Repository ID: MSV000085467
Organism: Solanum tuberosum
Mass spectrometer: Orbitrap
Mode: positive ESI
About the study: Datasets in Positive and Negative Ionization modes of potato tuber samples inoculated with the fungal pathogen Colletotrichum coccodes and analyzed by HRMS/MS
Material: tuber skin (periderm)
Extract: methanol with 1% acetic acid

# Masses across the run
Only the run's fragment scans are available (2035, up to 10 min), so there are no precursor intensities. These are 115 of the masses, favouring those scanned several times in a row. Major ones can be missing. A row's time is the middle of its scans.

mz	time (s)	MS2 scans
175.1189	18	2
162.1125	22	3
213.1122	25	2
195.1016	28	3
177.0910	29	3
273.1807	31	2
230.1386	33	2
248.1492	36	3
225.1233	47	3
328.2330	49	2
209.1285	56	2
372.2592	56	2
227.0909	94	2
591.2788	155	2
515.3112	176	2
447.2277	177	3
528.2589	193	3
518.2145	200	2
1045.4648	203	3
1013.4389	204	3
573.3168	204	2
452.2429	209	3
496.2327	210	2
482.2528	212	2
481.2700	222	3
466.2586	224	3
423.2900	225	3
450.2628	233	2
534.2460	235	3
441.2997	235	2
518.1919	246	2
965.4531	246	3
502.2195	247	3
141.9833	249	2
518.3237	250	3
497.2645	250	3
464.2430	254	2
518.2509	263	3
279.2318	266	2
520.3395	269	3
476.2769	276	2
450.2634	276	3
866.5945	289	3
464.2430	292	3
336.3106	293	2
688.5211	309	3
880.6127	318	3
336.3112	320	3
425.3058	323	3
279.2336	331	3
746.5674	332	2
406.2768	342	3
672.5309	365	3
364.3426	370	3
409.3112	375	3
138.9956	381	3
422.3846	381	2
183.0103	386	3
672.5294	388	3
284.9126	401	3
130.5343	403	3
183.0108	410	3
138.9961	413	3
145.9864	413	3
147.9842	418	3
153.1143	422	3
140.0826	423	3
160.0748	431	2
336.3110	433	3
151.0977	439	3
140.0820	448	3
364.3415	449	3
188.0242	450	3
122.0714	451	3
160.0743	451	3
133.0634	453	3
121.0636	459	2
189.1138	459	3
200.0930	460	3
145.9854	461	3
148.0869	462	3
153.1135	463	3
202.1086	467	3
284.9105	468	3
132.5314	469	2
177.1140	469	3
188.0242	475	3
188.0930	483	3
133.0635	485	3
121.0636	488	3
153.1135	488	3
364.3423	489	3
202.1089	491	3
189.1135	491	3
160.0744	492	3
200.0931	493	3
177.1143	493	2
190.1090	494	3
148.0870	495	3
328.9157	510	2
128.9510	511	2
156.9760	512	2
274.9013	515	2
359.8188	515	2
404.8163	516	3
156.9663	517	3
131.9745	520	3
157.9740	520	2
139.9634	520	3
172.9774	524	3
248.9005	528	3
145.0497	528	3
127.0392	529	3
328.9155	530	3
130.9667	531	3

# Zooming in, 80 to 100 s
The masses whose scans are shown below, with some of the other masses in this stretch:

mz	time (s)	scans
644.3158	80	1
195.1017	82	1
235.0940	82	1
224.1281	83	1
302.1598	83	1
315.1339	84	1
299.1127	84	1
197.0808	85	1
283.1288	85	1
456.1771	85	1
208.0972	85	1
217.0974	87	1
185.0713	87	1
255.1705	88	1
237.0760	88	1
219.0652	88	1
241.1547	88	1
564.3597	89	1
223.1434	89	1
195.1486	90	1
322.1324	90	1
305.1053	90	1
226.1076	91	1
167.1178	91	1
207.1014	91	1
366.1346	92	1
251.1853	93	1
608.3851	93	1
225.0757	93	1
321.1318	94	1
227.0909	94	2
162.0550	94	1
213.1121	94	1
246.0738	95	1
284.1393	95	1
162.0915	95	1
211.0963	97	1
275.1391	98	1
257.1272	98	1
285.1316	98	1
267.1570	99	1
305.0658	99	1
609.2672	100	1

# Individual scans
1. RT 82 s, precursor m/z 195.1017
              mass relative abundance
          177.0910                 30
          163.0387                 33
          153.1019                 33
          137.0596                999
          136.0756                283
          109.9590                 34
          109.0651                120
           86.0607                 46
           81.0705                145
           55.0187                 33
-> The ion is C11H15O3+. Estimated probability 1.00.
Fragment ions:
81.0705 C6H9+
109.0651 C7H9O+
137.0596 C8H9O2+

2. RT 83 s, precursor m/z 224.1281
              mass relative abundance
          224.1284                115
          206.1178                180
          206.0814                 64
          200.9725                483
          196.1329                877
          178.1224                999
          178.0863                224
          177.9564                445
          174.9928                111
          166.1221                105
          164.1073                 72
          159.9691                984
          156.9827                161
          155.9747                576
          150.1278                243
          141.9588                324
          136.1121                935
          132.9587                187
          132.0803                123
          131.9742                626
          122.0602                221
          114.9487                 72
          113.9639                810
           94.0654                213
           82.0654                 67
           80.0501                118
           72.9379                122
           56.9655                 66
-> The ion is C12H18NO3+. Some main peaks are unassigned, so the spectrum may be mixed.

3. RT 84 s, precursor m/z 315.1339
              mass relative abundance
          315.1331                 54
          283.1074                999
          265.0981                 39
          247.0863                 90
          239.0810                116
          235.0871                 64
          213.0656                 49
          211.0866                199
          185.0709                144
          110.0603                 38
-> C17H19N2O4+; most likely C17H18N2O4 as [M+H]+. No structure assigned. Estimated probability 0.99. Likely class: Harmala alkaloids.
Fragment ions:
185.0709 C11H9N2O+
211.0866 C13H11N2O+
213.0656 C12H9N2O2+
235.0871 C15H11N2O+
247.0863 C16H11N2O+
283.1074 C16H15N2O3+
315.1331 precursor
Chance of each structure for C17H18N2O4 [M+H]+:
COC(CC(=O)c1nccc2c1[nH]c1ccccc12)C(O)CO (in silico) (0.18)
not listed (0.82)

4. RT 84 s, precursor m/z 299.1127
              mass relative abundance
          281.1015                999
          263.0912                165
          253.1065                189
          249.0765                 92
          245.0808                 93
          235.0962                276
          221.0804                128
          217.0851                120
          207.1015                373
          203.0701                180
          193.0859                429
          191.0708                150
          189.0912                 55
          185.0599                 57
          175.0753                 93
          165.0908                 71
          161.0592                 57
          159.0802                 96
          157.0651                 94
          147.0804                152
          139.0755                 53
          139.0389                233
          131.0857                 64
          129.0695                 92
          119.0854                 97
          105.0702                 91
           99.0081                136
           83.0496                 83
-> C14H19O7+; most likely C14H18O7 as [M+H]+. No structure assigned. Estimated probability 0.99.
Fragment ions:
83.0496 C5H7O+
99.0081 C4H3O3+
105.0702 C8H9+
119.0854 C9H11+
129.0695 C10H9+
131.0857 C10H11+
139.0389 C7H7O3+
139.0755 C8H11O2+
147.0804 C10H11O+
157.0651 C11H9O+
159.0802 C11H11O+
161.0592 C10H9O2+
165.0908 C10H13O2+
175.0753 C11H11O2+
185.0599 C12H9O2+
189.0912 C12H13O2+
191.0708 C11H11O3+
193.0859 C11H13O3+
203.0701 C12H11O3+
207.1015 C12H15O3+
221.0804 C12H13O4+
235.0962 C13H15O4+
245.0808 C14H13O4+
249.0765 C13H13O5+
263.0912 C14H15O5+
281.1015 C14H17O6+

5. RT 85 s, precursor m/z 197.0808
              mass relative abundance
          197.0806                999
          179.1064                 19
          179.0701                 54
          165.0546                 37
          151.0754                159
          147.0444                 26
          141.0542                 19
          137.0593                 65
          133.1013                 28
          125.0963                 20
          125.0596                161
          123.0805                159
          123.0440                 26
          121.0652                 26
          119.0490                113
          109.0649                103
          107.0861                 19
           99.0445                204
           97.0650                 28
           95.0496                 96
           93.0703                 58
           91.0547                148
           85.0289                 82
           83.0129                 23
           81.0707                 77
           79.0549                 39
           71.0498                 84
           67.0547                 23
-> The ion is C10H13O4+. Estimated probability 1.00.
Fragment ions:
67.0547 C5H7+
71.0498 C4H7O+
79.0549 C6H7+
81.0707 C6H9+
83.0129 C4H3O2+
85.0289 C4H5O2+
91.0547 C7H7+
93.0703 C7H9+
95.0496 C6H7O+
97.0650 C6H9O+
99.0445 C5H7O2+
107.0861 C8H11+
109.0649 C7H9O+
119.0490 C8H7O+
121.0652 C8H9O+
123.0440 C7H7O2+
123.0805 C8H11O+
125.0596 C7H9O2+
125.0963 C8H13O+
137.0593 C8H9O2+
141.0542 C7H9O3+
147.0444 C9H7O2+
151.0754 C9H11O2+
165.0546 C9H9O3+
179.0701 C10H11O3+
197.0806 precursor

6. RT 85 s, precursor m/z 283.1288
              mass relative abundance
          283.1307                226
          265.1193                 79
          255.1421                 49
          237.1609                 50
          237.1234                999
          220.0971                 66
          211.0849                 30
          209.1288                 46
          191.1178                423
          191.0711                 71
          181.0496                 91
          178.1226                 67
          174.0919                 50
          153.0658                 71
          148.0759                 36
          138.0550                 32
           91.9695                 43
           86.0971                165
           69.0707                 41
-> C13H19N2O5+; most likely C13H18N2O5 as [M+H]+. No structure assigned. Estimated probability 0.74. Likely class: Carboxylic acids and derivatives.
Fragment ions:
69.0707 C5H9+
86.0971 C5H12N+
153.0658 C7H9N2O2+
174.0919 C11H12NO+
178.1226 C11H16NO+
181.0496 C9H9O4+
191.0711 C11H11O3+
191.1178 C11H15N2O+
209.1288 C11H17N2O2+
220.0971 C12H14NO3+
237.1234 C12H17N2O3+
265.1193 C13H17N2O4+
283.1307 precursor

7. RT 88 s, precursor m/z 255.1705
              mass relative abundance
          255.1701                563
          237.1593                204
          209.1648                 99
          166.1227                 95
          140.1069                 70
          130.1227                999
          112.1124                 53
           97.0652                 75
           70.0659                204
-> C13H23N2O3+; most likely C13H22N2O3 as [M+H]+. No structure assigned. Estimated probability 0.77. Likely class: Carboxylic acids and derivatives.
Fragment ions:
70.0659 C4H8N+
97.0652 C6H9O+
112.1124 C7H14N+
130.1227 C7H16NO+
140.1069 C8H14NO+
166.1227 C10H16NO+
209.1648 C12H21N2O+
255.1701 precursor

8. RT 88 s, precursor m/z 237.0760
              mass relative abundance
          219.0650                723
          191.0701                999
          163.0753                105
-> C12H13O5+; most likely C12H12O5 as [M+H]+. No structure assigned. Estimated probability 0.90.
Fragment ions:
163.0753 C10H11O2+
191.0701 C11H11O3+
219.0650 C12H11O4+

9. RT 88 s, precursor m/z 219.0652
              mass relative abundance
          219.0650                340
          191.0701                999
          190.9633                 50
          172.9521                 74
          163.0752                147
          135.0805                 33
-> Elutes with scan 8, and together they fit one molecule, C12H12O5, as [M+H]+ there and [M+H-H2O]+ here. So this ion is probably C12H11O4+.
Fragment ions:
163.0752 C10H11O2+
191.0701 C11H11O3+
219.0650 precursor

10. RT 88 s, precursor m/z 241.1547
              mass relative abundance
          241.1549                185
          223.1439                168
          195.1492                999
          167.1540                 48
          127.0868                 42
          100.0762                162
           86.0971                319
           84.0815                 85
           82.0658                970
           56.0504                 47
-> The ion is C12H21N2O3+. Estimated probability 1.00.
Fragment ions:
56.0504 C3H6N+
82.0658 C5H8N+
84.0815 C5H10N+
86.0971 C5H12N+
100.0762 C5H10NO+
127.0868 C6H11N2O+
167.1540 C10H19N2+
195.1492 C11H19N2O+
223.1439 C12H19N2O2+
241.1549 precursor

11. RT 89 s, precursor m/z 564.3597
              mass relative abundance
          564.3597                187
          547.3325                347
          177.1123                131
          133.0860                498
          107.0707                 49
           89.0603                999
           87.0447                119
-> Formula C24H50O13, ion [M+NH4]+. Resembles dodecaethylene glycol (OCCOCCOCCOCCOCCOCCOCCOCCOCCOCCOCCOCCO) but not peak for peak; possibly an isomer.
Fragment ions:
87.0447 C4H7O2+
89.0603 C4H9O2+
133.0860 C6H13O3+
177.1123 C8H17O4+
547.3325 C24H51O13+
564.3597 precursor

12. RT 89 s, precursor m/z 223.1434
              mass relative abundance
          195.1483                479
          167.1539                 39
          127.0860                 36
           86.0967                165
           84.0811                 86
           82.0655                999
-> The ion is C12H19N2O2+. Estimated probability 0.94. Likely class: Carboxylic acids and derivatives.
Fragment ions:
82.0655 C5H8N+
84.0811 C5H10N+
86.0967 C5H12N+

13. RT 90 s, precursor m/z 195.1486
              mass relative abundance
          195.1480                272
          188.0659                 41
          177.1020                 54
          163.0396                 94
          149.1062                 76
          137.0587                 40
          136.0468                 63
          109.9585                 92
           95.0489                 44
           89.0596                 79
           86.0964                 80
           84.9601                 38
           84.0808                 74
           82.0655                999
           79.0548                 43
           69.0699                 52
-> The ion is C11H19N2O+. Estimated probability 0.96.
Fragment ions:
69.0699 C5H9+
79.0548 C6H7+
82.0655 C5H8N+
84.0808 C5H10N+
86.0964 C5H12N+
95.0489 C6H7O+
195.1480 precursor

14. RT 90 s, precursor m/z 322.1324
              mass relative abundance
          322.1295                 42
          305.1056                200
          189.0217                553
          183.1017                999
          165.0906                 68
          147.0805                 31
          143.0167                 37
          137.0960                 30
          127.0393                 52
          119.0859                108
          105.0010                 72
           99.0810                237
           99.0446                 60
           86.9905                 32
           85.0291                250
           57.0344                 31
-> C13H24NO6S+; most likely C13H20O6S as [M+NH4]+. No structure assigned. Estimated probability 0.98.
Fragment ions:
85.0291 C4H5O2+
99.0446 C5H7O2+
99.0810 C6H11O+
105.0010 C3H5O2S+
119.0859 C9H11+
127.0393 C6H7O3+
165.0906 C10H13O2+
183.1017 C10H15O3+
189.0217 C7H9O4S+
305.1056 C13H21O6S+
322.1295 precursor
Chance of each structure for C13H20O6S [M+NH4]+:
CC1CCC(=O)CC(SCC(O)C(=O)O)CCC(=O)O1 (0.25)
not listed (0.75)

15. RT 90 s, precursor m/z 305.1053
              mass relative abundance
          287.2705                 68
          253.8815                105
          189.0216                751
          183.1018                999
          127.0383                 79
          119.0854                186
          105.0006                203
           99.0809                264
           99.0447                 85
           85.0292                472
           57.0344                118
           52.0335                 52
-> Comes out with scan 14, and the two masses fit one molecule, C13H20O6S, as [M+NH4]+ there and [M+H]+ here. So this ion is probably C13H21O6S+.
Fragment ions:
57.0344 C3H5O+
85.0292 C4H5O2+
99.0447 C5H7O2+
99.0809 C6H11O+
105.0006 C3H5O2S+
119.0854 C9H11+
127.0383 C6H7O3+
183.1018 C10H15O3+
189.0216 C7H9O4S+

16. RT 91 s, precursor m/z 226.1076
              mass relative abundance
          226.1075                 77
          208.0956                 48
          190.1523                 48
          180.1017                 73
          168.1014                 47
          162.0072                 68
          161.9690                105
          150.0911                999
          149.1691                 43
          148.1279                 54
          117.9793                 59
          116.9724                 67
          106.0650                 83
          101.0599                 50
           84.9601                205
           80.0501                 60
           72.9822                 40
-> C11H16NO4+; most likely C11H15NO4 as [M+H]+. No structure assigned. Estimated probability 0.84.
Fragment ions:
80.0501 C5H6N+
101.0599 C5H9O2+
106.0650 C7H8N+
150.0911 C9H12NO+
168.1014 C9H14NO2+
180.1017 C10H14NO2+
226.1075 precursor
Chance of each structure for C11H15NO4 [M+H]+:
O=C(O)CCCCn1cccc1C(=O)CO (in silico) (0.15)
not listed (0.85)

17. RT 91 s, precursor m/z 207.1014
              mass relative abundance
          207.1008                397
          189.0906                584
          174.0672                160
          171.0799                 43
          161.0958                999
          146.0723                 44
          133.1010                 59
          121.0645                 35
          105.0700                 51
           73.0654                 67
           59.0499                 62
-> C12H15O3+; most likely C12H14O3 as [M+H]+. No structure assigned. Estimated probability 0.94.
Fragment ions:
59.0499 C3H7O+
73.0654 C4H9O+
105.0700 C8H9+
133.1010 C10H13+
161.0958 C11H13O+
171.0799 C12H11O+
174.0672 C11H10O2+•
189.0906 C12H13O2+
207.1008 precursor
Chance of each structure for C12H14O3 [M+H]+:
Cc1cc(C)c2c(c1O)C(=O)OC(C)C2 (0.15)
8-methoxy-3,5-dimethyl-3,4-dihydroisochromen-1-one, COc1ccc(C)c2c1C(=O)OC(C)C2 (0.04)
not listed (0.81)

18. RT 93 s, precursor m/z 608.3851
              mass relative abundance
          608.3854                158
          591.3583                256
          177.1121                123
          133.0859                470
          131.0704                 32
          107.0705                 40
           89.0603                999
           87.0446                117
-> Tentative: HO-PEG13-OH (C26H54O14, [M+NH4]+), OCCOCCOCCOCCOCCOCCOCCOCCOCCOCCOCCOCCOCCO, or a close isomer.
Fragment ions:
87.0446 C4H7O2+
89.0603 C4H9O2+
133.0859 C6H13O3+
177.1121 C8H17O4+
608.3854 precursor

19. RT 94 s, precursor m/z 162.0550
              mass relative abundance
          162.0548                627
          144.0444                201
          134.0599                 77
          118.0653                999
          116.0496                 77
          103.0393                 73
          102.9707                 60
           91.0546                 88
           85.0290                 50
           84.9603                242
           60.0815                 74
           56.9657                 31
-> [M+H]+ of C9H7NO2; best candidate, uncertain: Indole-3-carboxylic acid, O=C(O)c1c[nH]c2ccccc12. Estimated probability 0.57.
Fragment ions:
85.0290 C4H5O2+
91.0546 C7H7+
116.0496 C8H6N+
118.0653 C8H8N+
134.0599 C8H8NO+
144.0444 C9H6NO+
162.0548 precursor
Chance of each structure for C9H7NO2 [M+H]+:
Indole-3-carboxylic acid, O=C(O)c1c[nH]c2ccccc12 (0.57)
Indole-2-carboxylic acid, O=C(O)c1cc2ccccc2[nH]1 (0.03)
not listed (0.40)

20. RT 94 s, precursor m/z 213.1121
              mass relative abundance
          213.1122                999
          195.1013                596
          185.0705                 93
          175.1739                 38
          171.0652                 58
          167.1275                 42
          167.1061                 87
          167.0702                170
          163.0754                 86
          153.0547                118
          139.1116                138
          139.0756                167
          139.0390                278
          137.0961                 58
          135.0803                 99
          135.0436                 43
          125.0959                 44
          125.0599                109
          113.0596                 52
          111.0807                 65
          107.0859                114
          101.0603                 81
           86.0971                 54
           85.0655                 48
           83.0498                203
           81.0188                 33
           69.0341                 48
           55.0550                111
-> C11H17O4+; most likely C11H16O4 as [M+H]+. No structure assigned. Estimated probability 0.99.
Fragment ions:
55.0550 C4H7+
69.0341 C4H5O+
83.0498 C5H7O+
85.0655 C5H9O+
101.0603 C5H9O2+
107.0859 C8H11+
111.0807 C7H11O+
113.0596 C6H9O2+
125.0599 C7H9O2+
125.0959 C8H13O+
135.0436 C8H7O2+
135.0803 C9H11O+
137.0961 C9H13O+
139.0390 C7H7O3+
139.0756 C8H11O2+
139.1116 C9H15O+
153.0547 C8H9O3+
163.0754 C10H11O2+
167.0702 C9H11O3+
167.1061 C10H15O2+
171.0652 C8H11O4+
195.1013 C11H15O3+
213.1122 precursor

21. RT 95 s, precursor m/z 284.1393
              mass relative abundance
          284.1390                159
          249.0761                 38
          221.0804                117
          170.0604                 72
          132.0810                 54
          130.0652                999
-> [M+H]+ of C16H17N3O2: cyclo(L-Trp-L-Pro), O=C1NC(Cc2c[nH]c3ccccc23)C(=O)N2CCCC12, or an isomer much like it. Estimated probability 0.96.
Fragment ions:
130.0652 C9H8N+
132.0810 C9H10N+
170.0604 C11H8NO+
284.1390 precursor

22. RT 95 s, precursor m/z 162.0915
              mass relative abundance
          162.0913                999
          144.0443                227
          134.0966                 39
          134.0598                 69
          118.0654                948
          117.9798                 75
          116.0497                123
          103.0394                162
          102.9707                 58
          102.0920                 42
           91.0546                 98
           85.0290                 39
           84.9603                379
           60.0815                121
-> The ion is C10H12NO+. Estimated probability 0.99.
Fragment ions:
91.0546 C7H7+
116.0497 C8H6N+
118.0654 C8H8N+
134.0598 C8H8NO+
134.0966 C9H12N+
162.0913 precursor

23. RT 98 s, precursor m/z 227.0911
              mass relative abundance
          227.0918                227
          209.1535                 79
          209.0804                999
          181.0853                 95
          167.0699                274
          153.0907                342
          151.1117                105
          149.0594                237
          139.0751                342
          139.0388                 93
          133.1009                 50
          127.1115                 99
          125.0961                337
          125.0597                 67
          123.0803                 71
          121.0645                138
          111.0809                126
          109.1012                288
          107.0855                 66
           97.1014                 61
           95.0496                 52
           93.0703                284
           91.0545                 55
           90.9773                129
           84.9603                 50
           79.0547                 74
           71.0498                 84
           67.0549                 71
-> C11H15O5+; most likely C11H14O5 as [M+H]+. No structure assigned. Estimated probability 0.94.
Fragment ions:
67.0549 C5H7+
71.0498 C4H7O+
79.0547 C6H7+
91.0545 C7H7+
93.0703 C7H9+
95.0496 C6H7O+
97.1014 C7H13+
107.0855 C8H11+
109.1012 C8H13+
111.0809 C7H11O+
121.0645 C8H9O+
123.0803 C8H11O+
125.0597 C7H9O2+
125.0961 C8H13O+
127.1115 C8H15O+
139.0388 C7H7O3+
139.0751 C8H11O2+
149.0594 C9H9O2+
153.0907 C9H13O2+
167.0699 C9H11O3+
209.0804 C11H13O4+
227.0918 precursor

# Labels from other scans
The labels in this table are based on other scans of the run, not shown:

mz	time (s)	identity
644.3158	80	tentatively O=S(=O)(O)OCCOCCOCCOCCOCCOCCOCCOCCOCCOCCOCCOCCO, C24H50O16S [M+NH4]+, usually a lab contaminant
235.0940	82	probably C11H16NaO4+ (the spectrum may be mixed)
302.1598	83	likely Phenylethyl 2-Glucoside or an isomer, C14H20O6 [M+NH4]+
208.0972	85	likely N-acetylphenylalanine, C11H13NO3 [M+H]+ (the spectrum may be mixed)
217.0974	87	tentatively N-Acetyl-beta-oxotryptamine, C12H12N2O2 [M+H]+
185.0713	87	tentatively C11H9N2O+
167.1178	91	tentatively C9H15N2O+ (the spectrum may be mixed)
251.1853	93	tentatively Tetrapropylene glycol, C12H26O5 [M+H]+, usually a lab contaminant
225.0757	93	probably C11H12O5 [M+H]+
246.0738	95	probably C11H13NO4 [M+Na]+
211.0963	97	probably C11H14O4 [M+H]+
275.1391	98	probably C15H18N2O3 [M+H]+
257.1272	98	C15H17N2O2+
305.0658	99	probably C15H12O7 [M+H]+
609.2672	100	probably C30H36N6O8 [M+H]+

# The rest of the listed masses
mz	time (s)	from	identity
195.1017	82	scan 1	C11H15O3+
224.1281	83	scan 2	probably C12H18NO3+ (the spectrum may be mixed)
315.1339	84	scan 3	probably C17H18N2O4 [M+H]+
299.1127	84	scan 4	probably C14H18O7 [M+H]+
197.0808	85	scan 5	C10H13O4+
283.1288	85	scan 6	probably C13H18N2O5 [M+H]+
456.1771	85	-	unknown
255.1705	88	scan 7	probably C13H22N2O3 [M+H]+
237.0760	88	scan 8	probably C12H12O5 [M+H]+
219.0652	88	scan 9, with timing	probably [M+H-H2O]+ of the molecule that gives 237.0760 (C12H12O5)
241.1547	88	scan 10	C12H21N2O3+
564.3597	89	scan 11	tentatively dodecaethylene glycol or an isomer, C24H50O13 [M+NH4]+, usually a lab contaminant
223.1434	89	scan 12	C12H19N2O2+
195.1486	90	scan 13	C11H19N2O+
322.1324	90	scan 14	probably C13H20O6S [M+NH4]+
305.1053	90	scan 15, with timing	probably [M+H]+ of the molecule that gives 322.1324 (C13H20O6S)
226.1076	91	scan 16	probably C11H15NO4 [M+H]+
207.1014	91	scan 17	probably C12H14O3 [M+H]+
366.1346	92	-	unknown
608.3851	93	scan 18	tentatively HO-PEG13-OH or an isomer, C26H54O14 [M+NH4]+, usually a lab contaminant
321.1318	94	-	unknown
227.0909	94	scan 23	probably C11H14O5 [M+H]+
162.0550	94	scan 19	tentatively Indole-3-carboxylic acid, C9H7NO2 [M+H]+
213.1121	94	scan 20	probably C11H16O4 [M+H]+
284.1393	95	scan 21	cyclo(L-Trp-L-Pro) or an isomer, C16H17N3O2 [M+H]+
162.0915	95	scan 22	C10H12NO+
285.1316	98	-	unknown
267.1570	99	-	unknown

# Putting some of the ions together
- At 88 s, 2 masses probably come from one molecule, C12H12O5: 237.0760 [M+H]+ and 219.0652 [M+H-H2O]+.
- At 90 s, 2 masses probably come from one molecule, C13H20O6S: 322.1324 [M+NH4]+ and 305.1053 [M+H]+.